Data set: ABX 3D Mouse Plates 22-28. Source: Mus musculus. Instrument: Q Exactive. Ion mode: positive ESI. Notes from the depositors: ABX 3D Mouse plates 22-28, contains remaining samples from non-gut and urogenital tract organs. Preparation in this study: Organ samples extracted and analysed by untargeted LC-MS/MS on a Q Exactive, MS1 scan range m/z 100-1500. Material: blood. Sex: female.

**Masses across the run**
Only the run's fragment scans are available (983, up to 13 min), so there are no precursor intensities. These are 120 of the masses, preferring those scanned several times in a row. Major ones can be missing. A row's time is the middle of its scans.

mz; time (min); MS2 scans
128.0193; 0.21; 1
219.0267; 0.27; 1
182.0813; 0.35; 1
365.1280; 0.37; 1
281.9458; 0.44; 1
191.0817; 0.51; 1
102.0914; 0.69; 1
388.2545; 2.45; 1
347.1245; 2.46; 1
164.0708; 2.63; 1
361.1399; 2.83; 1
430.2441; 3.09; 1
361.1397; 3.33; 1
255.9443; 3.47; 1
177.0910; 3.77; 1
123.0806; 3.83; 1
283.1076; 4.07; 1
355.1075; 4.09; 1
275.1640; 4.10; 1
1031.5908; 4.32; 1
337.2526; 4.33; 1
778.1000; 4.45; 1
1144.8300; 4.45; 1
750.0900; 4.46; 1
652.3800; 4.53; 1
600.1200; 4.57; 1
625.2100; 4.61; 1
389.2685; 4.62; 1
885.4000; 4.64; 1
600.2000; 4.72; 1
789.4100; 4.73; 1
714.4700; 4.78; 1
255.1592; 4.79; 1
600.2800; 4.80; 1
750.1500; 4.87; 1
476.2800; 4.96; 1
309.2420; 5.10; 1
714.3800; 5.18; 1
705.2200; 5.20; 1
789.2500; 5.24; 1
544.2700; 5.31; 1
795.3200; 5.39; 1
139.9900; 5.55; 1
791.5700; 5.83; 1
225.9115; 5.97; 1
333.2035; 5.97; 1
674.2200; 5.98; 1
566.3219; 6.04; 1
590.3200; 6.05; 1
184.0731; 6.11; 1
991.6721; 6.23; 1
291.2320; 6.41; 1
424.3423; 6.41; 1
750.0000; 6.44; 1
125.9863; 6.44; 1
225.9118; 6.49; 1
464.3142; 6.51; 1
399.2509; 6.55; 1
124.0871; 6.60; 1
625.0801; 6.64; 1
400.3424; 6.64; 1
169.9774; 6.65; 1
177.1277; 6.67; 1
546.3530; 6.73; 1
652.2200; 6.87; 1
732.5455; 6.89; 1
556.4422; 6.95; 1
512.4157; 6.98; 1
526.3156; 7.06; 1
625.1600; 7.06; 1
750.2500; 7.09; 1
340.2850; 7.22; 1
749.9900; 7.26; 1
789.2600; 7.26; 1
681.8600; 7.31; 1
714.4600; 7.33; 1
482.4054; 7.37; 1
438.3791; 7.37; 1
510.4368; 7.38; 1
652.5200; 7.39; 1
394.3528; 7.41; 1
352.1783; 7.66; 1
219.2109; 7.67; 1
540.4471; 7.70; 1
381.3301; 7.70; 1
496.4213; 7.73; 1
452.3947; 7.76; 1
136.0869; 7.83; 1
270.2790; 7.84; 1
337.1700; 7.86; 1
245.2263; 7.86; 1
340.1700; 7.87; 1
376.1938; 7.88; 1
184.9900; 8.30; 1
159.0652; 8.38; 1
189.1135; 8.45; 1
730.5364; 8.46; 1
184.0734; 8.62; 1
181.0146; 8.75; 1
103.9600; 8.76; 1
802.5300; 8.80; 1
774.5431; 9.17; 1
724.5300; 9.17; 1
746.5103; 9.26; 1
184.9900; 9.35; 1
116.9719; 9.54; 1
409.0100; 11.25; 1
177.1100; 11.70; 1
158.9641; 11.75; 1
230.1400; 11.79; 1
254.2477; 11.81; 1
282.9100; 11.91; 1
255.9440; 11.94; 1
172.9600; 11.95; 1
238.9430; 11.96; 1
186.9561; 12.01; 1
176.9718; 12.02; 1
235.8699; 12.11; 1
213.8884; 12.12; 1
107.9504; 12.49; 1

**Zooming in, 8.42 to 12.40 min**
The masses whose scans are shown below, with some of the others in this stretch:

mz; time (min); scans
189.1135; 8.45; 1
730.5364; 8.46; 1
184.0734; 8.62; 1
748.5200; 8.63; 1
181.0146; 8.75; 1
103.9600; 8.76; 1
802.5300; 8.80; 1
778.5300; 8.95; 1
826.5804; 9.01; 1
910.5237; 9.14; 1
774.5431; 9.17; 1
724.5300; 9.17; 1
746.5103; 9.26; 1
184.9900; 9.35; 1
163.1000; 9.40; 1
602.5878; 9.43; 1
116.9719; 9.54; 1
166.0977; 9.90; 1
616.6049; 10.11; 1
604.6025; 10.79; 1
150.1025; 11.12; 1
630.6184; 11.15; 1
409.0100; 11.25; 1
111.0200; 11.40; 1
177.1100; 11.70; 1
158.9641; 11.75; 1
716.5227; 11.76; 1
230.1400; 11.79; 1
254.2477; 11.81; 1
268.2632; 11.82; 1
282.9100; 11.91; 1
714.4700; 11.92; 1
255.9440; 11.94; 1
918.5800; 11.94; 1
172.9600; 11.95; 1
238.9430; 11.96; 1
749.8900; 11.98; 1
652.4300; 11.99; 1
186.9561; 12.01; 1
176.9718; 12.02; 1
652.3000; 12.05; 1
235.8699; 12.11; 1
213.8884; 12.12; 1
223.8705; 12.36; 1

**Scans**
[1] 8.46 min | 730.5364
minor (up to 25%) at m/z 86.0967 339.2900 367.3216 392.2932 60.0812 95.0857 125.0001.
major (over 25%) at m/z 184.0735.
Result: Assigned product ions: 184.0735 C5H15NO4P+, 86.0967 C5H12N+. PC 32:2, C40H76NO8P, [M+H]+; phosphatidylcholine by its class-specific fragments.

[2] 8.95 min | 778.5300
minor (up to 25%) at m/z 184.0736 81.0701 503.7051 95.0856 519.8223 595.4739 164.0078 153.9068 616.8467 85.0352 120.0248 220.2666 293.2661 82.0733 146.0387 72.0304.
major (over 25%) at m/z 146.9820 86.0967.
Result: Small ions: 95.0856 C7H11+, 86.0967 C5H12N+, 81.0701 C6H9+.

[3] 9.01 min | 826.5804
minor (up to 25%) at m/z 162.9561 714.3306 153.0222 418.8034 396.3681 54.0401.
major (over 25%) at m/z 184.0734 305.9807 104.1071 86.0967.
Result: Small ions: 104.1071 C5H14NO+, 86.0967 C5H12N+. Possible markers: 104.1071 (choline).

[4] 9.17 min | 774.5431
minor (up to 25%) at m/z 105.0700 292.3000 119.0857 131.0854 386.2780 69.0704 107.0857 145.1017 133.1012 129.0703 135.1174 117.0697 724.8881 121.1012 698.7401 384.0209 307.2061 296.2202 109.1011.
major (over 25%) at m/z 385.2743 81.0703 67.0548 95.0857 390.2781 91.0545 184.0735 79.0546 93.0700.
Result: Assigned product ions: 385.2743 C25H37O3+, 184.0735 C5H15NO4P+, 105.0700 C8H9+, 95.0857 C7H11+, 93.0700 C7H9+, 91.0545 C7H7+. Level 3: C45H76NO7P | [M+H]+ | PE O-40:8 or isomer.

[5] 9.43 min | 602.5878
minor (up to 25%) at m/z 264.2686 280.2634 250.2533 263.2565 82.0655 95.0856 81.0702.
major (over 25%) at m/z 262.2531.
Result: Fragments: 280.2634 C18H34NO+, 264.2686 C18H34N+, 262.2531 C18H32N+. Composition C40H76NO2+; not identified further. (p = 1.00) Likely class: Fatty Acyls.

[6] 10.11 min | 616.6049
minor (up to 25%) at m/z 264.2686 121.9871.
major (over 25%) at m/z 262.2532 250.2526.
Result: Tentatively the lipid Cer 41:2;O2 (C41H79NO3, [M+H-H2O]+). (p = 0.55)

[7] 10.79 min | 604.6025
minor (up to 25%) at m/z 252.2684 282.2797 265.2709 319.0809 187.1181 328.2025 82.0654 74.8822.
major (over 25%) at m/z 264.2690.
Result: Fragment formulas: 264.2690 C18H34N+, 252.2684 C17H34N+. The fragments point to ceramide: Cer 18:1;O2/22:0, C40H79NO3, [M+H-H2O]+.

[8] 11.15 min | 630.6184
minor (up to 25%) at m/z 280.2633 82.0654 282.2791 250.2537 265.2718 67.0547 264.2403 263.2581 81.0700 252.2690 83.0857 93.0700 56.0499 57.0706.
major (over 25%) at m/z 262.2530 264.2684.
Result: Lipid: Cer 42:2;O2 (C42H81NO3, [M+H-H2O]+).

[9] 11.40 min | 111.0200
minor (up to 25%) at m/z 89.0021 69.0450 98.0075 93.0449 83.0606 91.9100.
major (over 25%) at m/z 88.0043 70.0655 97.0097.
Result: No confident match or formula.

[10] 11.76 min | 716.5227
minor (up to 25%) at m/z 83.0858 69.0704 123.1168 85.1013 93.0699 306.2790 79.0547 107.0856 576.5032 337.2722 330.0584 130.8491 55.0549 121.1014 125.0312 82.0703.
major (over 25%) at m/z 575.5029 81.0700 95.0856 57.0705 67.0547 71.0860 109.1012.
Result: Peaks explained: 575.5029 C37H67O4+, 95.0856 C7H11+, 81.0700 C6H9+, 71.0860 C5H11+, 67.0547 C5H7+, 57.0705 C4H9+. Lipid: PE 34:2 (C39H74NO8P, [M+H]+).

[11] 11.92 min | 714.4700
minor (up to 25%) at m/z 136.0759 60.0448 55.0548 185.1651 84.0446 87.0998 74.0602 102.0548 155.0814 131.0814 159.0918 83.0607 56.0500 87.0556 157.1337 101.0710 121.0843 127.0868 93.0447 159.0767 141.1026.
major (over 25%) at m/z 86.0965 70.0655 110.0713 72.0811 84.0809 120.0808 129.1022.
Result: Small ions: 110.0713 C5H8N3+, 86.0965 C5H12N+, 84.0809 C5H10N+, 72.0811 C4H10N+, 70.0655 C4H8N+. Possible markers: 110.0713 (histidine immonium), 86.0965 (leucine or isoleucine immonium), 84.0809 (lysine or pipecolate immonium).

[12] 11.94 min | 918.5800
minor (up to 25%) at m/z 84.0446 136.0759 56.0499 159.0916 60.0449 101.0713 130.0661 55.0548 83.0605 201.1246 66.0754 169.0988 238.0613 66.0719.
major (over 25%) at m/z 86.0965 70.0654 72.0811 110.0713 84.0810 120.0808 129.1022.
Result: Small ions: 110.0713 C5H8N3+, 86.0965 C5H12N+, 84.0810 C5H10N+, 72.0811 C4H10N+, 70.0654 C4H8N+. Possible markers: 110.0713 (histidine immonium), 86.0965 (leucine or isoleucine immonium), 84.0810 (lysine or pipecolate immonium).

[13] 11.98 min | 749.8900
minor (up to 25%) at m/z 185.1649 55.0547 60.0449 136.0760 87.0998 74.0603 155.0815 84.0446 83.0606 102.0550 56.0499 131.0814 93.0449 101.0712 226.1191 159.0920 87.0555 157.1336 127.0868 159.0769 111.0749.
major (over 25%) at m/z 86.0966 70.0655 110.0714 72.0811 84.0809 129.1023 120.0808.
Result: Small ions: 110.0714 C5H8N3+, 86.0966 C5H12N+, 84.0809 C5H10N+, 72.0811 C4H10N+, 70.0655 C4H8N+. Possible markers: 110.0714 (histidine immonium), 86.0966 (leucine or isoleucine immonium), 84.0809 (lysine or pipecolate immonium).

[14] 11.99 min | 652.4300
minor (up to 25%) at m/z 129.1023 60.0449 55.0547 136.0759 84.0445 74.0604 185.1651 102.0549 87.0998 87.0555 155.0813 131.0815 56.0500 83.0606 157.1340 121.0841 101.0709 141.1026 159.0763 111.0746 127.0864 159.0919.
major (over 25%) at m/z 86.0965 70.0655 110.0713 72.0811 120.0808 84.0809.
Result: Small ions: 120.0808 C8H10N+, 110.0713 C5H8N3+, 86.0965 C5H12N+, 72.0811 C4H10N+, 70.0655 C4H8N+. Possible markers: 120.0808 (phenylalanine immonium), 110.0713 (histidine immonium), 86.0965 (leucine or isoleucine immonium).

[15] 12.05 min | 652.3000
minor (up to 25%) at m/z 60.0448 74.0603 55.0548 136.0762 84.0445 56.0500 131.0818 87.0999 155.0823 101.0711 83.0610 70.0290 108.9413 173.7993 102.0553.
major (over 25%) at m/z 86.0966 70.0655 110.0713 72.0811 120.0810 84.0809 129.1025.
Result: Small ions: 120.0810 C8H10N+, 110.0713 C5H8N3+, 86.0966 C5H12N+, 72.0811 C4H10N+, 70.0655 C4H8N+. Possible markers: 120.0810 (phenylalanine immonium), 110.0713 (histidine immonium), 86.0966 (leucine or isoleucine immonium).

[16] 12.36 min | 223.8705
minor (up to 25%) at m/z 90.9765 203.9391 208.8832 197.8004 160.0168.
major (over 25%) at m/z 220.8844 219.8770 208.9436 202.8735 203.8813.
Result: Likely inorganic or metal-containing ion. (p = 0.65)

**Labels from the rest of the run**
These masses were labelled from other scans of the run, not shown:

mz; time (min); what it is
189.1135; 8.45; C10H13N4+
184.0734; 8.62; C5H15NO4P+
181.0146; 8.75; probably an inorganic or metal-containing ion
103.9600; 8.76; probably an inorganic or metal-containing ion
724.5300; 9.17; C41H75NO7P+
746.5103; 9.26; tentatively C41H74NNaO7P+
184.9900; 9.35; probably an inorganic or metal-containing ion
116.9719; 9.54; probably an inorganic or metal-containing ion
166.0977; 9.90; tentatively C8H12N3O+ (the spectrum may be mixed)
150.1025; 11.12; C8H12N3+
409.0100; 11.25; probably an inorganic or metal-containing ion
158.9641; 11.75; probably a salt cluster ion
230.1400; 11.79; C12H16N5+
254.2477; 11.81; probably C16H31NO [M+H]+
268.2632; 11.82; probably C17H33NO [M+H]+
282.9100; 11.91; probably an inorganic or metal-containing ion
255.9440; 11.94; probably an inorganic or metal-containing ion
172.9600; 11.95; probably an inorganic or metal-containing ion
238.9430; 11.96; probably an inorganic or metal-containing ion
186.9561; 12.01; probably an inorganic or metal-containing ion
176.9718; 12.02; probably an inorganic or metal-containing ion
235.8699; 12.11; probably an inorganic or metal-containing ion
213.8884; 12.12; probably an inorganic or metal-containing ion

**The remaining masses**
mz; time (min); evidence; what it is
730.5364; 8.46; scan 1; PC 32:2, C40H76NO8P [M+H]+
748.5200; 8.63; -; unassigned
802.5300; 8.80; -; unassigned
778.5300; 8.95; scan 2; unassigned
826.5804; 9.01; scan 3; unassigned
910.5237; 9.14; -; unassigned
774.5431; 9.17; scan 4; tentatively PE O-40:8 or an isomer, C45H76NO7P [M+H]+
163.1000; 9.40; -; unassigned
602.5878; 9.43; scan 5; C40H76NO2+
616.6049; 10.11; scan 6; tentatively Cer 41:2;O2, C41H79NO3 [M+H-H2O]+
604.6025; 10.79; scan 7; Cer 18:1;O2/22:0, C40H79NO3 [M+H-H2O]+
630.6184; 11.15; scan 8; Cer 42:2;O2, C42H81NO3 [M+H-H2O]+
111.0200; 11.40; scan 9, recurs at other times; unassigned (perhaps background, or a peak's tail)
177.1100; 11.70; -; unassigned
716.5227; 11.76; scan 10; PE 34:2, C39H74NO8P [M+H]+
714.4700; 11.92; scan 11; unassigned
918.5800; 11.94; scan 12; unassigned
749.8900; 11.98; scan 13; unassigned
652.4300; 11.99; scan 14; unassigned
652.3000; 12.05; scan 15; unassigned
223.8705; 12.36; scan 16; probably an inorganic or metal-containing ion